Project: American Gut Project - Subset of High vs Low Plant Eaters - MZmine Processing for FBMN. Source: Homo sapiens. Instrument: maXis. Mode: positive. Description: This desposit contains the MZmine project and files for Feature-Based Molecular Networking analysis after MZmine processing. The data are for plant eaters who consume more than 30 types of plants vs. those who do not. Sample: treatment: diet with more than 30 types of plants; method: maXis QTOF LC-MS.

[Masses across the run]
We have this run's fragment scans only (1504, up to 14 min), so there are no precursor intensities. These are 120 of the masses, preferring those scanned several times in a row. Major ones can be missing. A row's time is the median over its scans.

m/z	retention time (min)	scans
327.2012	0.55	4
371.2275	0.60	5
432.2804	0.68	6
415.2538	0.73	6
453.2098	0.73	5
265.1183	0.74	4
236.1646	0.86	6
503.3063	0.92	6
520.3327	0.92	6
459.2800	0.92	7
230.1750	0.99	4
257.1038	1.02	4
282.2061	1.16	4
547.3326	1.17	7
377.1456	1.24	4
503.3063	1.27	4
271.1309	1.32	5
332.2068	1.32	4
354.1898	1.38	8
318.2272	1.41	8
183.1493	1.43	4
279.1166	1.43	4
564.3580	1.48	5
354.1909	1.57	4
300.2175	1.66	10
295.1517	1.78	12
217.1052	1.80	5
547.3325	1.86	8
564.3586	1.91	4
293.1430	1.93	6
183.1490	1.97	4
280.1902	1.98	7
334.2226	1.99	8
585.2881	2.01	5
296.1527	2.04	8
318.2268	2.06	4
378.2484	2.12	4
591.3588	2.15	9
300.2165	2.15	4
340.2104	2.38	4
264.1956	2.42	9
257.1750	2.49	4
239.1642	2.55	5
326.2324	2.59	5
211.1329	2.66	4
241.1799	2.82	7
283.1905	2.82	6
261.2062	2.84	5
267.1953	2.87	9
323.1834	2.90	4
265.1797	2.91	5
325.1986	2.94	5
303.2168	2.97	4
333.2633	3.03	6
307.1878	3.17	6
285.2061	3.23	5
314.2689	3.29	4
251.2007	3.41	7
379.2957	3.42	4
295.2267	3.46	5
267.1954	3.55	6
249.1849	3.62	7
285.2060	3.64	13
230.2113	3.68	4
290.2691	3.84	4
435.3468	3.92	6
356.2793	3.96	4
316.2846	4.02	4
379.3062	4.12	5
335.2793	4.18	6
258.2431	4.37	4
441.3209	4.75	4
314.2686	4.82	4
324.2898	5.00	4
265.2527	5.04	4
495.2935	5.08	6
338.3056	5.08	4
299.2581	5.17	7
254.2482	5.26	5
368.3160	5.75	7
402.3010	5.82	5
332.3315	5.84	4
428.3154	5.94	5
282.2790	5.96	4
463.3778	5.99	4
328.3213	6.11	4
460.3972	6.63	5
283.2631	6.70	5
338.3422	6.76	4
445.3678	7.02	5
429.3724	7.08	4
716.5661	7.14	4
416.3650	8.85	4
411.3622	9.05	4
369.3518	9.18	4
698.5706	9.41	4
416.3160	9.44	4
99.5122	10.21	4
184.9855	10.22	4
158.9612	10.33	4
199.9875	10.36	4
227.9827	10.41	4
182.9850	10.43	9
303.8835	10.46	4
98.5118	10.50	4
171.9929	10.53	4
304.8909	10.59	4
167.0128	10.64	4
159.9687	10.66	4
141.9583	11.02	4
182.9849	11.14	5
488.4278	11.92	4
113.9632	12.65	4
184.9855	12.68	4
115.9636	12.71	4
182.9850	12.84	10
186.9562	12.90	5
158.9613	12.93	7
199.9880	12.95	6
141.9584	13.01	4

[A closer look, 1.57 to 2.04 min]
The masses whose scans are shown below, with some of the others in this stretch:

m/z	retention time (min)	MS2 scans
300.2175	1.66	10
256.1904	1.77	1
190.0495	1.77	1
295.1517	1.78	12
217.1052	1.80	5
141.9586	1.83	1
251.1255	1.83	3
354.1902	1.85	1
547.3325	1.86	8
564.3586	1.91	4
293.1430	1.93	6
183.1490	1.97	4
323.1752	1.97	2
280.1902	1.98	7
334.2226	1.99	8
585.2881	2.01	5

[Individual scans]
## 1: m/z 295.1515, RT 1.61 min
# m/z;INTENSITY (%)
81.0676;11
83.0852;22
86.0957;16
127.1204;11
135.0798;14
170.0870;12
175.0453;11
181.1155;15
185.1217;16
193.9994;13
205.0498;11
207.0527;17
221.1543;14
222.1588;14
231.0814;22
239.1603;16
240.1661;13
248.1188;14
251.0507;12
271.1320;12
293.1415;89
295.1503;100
By mass alone: 86.0957 C5H12N+, 83.0852 C6H11+.

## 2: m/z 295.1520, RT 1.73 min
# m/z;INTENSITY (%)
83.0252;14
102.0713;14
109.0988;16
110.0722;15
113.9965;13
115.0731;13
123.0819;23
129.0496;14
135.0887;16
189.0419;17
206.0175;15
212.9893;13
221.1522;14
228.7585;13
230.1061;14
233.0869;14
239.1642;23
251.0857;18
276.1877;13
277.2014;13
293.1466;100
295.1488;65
Losses from the precursor: C2H2O3 to 221.1522.

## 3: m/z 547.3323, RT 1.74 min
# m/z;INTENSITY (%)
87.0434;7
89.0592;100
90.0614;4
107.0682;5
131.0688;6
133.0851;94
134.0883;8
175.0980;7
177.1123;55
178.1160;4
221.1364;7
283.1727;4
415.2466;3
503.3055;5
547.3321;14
Tentatively dodecaethylene glycol, OCCOCCOCCOCCOCCOCCOCCOCCOCCOCCOCCOCCO (C24H50O13, [M+H]+).
Peaks: 87.0434 C4H7O2+ | 89.0592 C4H9O2+ | 133.0851 C6H13O3+ | 177.1123 C8H17O4+ | 503.3055 C22H47O12+ loss of C2H4O | 547.3321 C24H51O13+ (precursor)
Candidates for C24H50O13 [M+H]+, with the chance of each: dodecaethylene glycol, OCCOCCOCCOCCOCCOCCOCCOCCOCCOCCOCCOCCO: 0.69 | none of these: 0.31

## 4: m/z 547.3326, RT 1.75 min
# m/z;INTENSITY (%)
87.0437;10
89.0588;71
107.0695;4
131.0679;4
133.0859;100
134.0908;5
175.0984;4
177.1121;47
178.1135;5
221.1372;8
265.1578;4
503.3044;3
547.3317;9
Likely dodecaethylene glycol, OCCOCCOCCOCCOCCOCCOCCOCCOCCOCCOCCOCCO (C24H50O13, [M+H]+). Likely class: Organooxygen compounds.
Peaks: 87.0437 C4H7O2+ | 89.0588 C4H9O2+ | 133.0859 C6H13O3+ | 177.1121 C8H17O4+ | 221.1372 C10H21O5+ | 547.3317 C24H51O13+ (precursor)
Candidates for C24H50O13 [M+H]+, with the chance of each: dodecaethylene glycol, OCCOCCOCCOCCOCCOCCOCCOCCOCCOCCOCCOCCO: 0.70 | none of these: 0.30

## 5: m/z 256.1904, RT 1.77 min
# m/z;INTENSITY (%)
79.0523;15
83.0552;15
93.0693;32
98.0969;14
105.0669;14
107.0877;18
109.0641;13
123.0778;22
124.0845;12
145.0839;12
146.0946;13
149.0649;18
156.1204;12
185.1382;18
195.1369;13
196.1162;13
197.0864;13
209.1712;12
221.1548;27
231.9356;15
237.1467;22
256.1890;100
Ion formula probably C14H26NO3+. Some main peaks are unassigned, so the spectrum may be mixed.

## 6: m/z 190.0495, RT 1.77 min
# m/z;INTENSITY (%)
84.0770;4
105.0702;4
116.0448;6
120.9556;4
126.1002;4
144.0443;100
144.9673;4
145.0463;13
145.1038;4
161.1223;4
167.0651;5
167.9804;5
The ion is C10H8NO3+. This ion alone may not settle the call.
Peaks: 144.0443 C9H6NO+ loss of CH2O2

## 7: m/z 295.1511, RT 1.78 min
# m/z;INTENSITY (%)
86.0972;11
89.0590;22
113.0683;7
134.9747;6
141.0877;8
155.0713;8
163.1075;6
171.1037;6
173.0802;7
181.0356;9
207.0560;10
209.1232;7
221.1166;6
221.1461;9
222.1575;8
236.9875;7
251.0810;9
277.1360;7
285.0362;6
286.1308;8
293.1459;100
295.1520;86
By mass alone: 163.1075 C6H15N2O3+, 89.0590 C4H9O2+.

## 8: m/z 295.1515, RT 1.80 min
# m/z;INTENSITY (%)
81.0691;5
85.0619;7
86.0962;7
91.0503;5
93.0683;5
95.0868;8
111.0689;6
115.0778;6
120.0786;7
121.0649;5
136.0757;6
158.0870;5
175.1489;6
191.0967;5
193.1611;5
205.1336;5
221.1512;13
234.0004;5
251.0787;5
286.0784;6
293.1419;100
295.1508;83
Losses from the precursor: C2H2O3 to 221.1512. By mass alone: 136.0757 C8H10NO+, 86.0962 C5H12N+.

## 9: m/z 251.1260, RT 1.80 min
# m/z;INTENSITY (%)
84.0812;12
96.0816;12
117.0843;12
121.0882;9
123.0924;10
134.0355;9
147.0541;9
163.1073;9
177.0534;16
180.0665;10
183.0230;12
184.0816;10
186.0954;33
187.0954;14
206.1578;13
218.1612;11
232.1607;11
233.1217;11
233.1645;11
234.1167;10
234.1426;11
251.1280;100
By mass alone: 84.0812 C5H10N+.

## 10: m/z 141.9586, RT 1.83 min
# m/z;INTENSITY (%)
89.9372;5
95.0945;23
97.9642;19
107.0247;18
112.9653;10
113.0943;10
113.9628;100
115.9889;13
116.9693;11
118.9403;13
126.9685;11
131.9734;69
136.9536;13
Reads as inorganic or metal-containing ion.

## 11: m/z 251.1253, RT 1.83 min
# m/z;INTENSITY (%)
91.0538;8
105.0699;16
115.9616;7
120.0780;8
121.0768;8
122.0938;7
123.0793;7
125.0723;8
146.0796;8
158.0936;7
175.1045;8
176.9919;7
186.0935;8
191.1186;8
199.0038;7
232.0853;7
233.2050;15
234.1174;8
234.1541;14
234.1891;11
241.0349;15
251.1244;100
Ion formula probably C12H20NaO4+.

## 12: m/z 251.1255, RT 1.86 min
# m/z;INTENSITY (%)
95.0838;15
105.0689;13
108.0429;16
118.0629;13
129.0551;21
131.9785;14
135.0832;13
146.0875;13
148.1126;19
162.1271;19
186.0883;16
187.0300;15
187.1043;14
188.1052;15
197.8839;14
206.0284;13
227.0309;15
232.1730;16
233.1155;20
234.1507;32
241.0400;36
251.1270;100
Losses from the precursor: H2O to 233.1155. By mass alone: 105.0689 C8H9+.

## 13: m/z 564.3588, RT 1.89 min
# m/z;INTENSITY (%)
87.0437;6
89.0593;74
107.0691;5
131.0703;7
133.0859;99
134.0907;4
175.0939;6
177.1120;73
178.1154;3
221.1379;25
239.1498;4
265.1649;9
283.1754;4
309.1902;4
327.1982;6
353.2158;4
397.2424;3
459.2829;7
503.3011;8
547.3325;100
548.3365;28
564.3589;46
Elutes with scan 4, and together they fit one molecule, C24H50O13, as [M+H]+ there and [M+NH4]+ here. C24H50O13, [M+NH4]+: dodecaethylene glycol or an isomer (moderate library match). OCCOCCOCCOCCOCCOCCOCCOCCOCCOCCOCCOCCO.
Peaks: 87.0437 C4H7O2+ | 89.0593 C4H9O2+ | 131.0703 C6H11O3+ | 133.0859 C6H13O3+ | 177.1120 C8H17O4+ | 221.1379 C10H21O5+ | 265.1649 C12H25O6+ | 309.1902 C14H29O7+ | 547.3325 C24H51O13+ loss of NH3 | 564.3589 C24H54NO13+ (precursor)

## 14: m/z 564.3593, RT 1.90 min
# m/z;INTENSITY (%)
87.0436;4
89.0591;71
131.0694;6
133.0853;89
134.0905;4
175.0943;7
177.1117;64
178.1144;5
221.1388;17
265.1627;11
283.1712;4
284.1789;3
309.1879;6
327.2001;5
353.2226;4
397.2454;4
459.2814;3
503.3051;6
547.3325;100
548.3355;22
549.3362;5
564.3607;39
Elutes with scan 4, and together they fit one molecule, C24H50O13, as [M+H]+ there and [M+NH4]+ here. Formula C24H50O13, ion [M+NH4]+. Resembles dodecaethylene glycol (OCCOCCOCCOCCOCCOCCOCCOCCOCCOCCOCCOCCO) but not peak for peak; possibly an isomer.
Peaks: 87.0436 C4H7O2+ | 89.0591 C4H9O2+ | 131.0694 C6H11O3+ | 133.0853 C6H13O3+ | 177.1117 C8H17O4+ | 221.1388 C10H21O5+ | 265.1627 C12H25O6+ | 503.3051 C22H47O12+ loss of C2H7NO | 547.3325 C24H51O13+ loss of NH3 | 564.3607 C24H54NO13+ (precursor)

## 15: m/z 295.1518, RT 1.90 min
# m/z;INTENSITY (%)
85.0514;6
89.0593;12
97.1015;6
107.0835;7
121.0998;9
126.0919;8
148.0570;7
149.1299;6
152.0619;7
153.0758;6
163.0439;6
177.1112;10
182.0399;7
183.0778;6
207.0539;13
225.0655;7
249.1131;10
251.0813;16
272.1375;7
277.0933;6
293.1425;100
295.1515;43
By mass alone: 97.1015 C7H13+, 89.0593 C4H9O2+.

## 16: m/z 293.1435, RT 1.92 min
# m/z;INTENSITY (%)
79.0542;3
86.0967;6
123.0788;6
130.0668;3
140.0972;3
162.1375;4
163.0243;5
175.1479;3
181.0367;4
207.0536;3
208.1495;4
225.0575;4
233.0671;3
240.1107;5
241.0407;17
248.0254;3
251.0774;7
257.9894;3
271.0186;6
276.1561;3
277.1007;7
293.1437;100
By mass alone: 86.0967 C5H12N+, 79.0542 C6H7+.

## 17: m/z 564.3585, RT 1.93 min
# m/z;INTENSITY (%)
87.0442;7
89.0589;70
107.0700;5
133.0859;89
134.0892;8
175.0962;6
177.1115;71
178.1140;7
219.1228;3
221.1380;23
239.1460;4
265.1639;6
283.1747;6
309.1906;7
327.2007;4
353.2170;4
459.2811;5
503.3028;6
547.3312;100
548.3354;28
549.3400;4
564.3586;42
Appears at about the same time as scan 4, and together they fit one molecule, C24H50O13, as [M+H]+ there and [M+NH4]+ here. C24H50O13, [M+NH4]+: dodecaethylene glycol or an isomer (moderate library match). OCCOCCOCCOCCOCCOCCOCCOCCOCCOCCOCCOCCO.
Peaks: 87.0442 C4H7O2+ | 89.0589 C4H9O2+ | 133.0859 C6H13O3+ | 175.0962 C8H15O4+ | 177.1115 C8H17O4+ | 221.1380 C10H21O5+ | 265.1639 C12H25O6+ | 309.1906 C14H29O7+ | 503.3028 C22H47O12+ loss of C2H7NO | 547.3312 C24H51O13+ loss of NH3 | 564.3586 C24H54NO13+ (precursor)

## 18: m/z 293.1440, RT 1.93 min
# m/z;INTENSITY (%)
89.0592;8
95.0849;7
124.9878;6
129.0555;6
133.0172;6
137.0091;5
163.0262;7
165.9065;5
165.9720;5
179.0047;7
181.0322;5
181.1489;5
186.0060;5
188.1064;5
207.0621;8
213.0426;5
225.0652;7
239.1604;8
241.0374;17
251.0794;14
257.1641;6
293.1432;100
By mass alone: 89.0592 C4H9O2+.

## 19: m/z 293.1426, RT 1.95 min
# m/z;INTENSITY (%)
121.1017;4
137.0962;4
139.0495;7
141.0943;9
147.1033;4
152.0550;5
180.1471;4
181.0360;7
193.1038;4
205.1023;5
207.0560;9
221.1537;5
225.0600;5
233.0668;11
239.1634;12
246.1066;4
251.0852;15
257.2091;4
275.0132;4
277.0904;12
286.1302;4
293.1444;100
By mass alone: 137.0962 C9H13O+.

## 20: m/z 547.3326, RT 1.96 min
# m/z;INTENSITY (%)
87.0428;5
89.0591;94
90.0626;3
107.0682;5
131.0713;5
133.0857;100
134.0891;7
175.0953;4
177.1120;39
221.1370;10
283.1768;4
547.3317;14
Likely dodecaethylene glycol, OCCOCCOCCOCCOCCOCCOCCOCCOCCOCCOCCOCCO (C24H50O13, [M+H]+).
Peaks: 89.0591 C4H9O2+ | 133.0857 C6H13O3+ | 175.0953 C8H15O4+ | 177.1120 C8H17O4+ | 221.1370 C10H21O5+ | 547.3317 C24H51O13+ (precursor)
Candidates for C24H50O13 [M+H]+, with the chance of each: dodecaethylene glycol, OCCOCCOCCOCCOCCOCCOCCOCCOCCOCCOCCOCCO: 0.71 | none of these: 0.29

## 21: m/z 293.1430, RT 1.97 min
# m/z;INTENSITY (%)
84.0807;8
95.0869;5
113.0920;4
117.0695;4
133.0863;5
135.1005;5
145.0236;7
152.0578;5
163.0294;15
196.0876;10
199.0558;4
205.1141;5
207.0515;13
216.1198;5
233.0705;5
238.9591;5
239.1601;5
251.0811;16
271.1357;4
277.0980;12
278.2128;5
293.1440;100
By mass alone: 117.0695 C9H9+, 84.0807 C5H10N+.

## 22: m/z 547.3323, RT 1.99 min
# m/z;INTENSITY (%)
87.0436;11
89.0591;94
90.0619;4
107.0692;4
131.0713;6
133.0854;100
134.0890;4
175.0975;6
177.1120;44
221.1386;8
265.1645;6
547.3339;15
Likely dodecaethylene glycol, OCCOCCOCCOCCOCCOCCOCCOCCOCCOCCOCCOCCO (C24H50O13, [M+H]+). Likely class: Organooxygen compounds.
Peaks: 87.0436 C4H7O2+ | 89.0591 C4H9O2+ | 107.0692 C4H11O3+ | 133.0854 C6H13O3+ | 177.1120 C8H17O4+ | 221.1386 C10H21O5+ | 265.1645 C12H25O6+ | 547.3339 C24H51O13+ (precursor)
Candidates for C24H50O13 [M+H]+, with the chance of each: dodecaethylene glycol, OCCOCCOCCOCCOCCOCCOCCOCCOCCOCCOCCOCCO: 0.71 | none of these: 0.29

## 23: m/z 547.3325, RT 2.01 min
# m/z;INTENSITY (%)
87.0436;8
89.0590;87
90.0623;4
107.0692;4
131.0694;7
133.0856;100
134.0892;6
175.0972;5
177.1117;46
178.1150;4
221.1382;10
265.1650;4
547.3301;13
Likely dodecaethylene glycol, OCCOCCOCCOCCOCCOCCOCCOCCOCCOCCOCCOCCO (C24H50O13, [M+H]+).
Peaks: 87.0436 C4H7O2+ | 89.0590 C4H9O2+ | 131.0694 C6H11O3+ | 133.0856 C6H13O3+ | 177.1117 C8H17O4+ | 221.1382 C10H21O5+ | 547.3301 C24H51O13+ (precursor)
Candidates for C24H50O13 [M+H]+, with the chance of each: dodecaethylene glycol, OCCOCCOCCOCCOCCOCCOCCOCCOCCOCCOCCOCCO: 0.71 | none of these: 0.29

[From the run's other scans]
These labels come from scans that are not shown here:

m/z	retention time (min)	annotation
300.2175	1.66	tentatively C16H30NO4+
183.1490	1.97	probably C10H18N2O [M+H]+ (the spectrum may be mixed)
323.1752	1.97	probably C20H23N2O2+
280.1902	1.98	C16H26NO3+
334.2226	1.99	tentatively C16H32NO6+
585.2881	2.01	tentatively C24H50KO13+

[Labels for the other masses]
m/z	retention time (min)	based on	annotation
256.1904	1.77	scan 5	tentatively C14H26NO3+ (the spectrum may be mixed)
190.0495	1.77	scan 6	probably C10H8NO3+
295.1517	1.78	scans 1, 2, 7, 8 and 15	unlabelled
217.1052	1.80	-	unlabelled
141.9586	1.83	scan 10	probably an inorganic or metal-containing ion
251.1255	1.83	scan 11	tentatively C12H20NaO4+
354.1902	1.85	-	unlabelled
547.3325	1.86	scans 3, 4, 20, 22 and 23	likely dodecaethylene glycol, C24H50O13 [M+H]+, usually a lab contaminant
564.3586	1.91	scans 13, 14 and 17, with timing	probably [M+NH4]+ of the molecule that gives 547.3325 (likely dodecaethylene glycol), usually a lab contaminant
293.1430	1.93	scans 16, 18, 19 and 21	unlabelled

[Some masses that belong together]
- At 1.86 min, 2 masses probably come from one molecule, likely dodecaethylene glycol (C24H50O13), usually a lab contaminant: 547.3325 [M+H]+ and 564.3586 [M+NH4]+.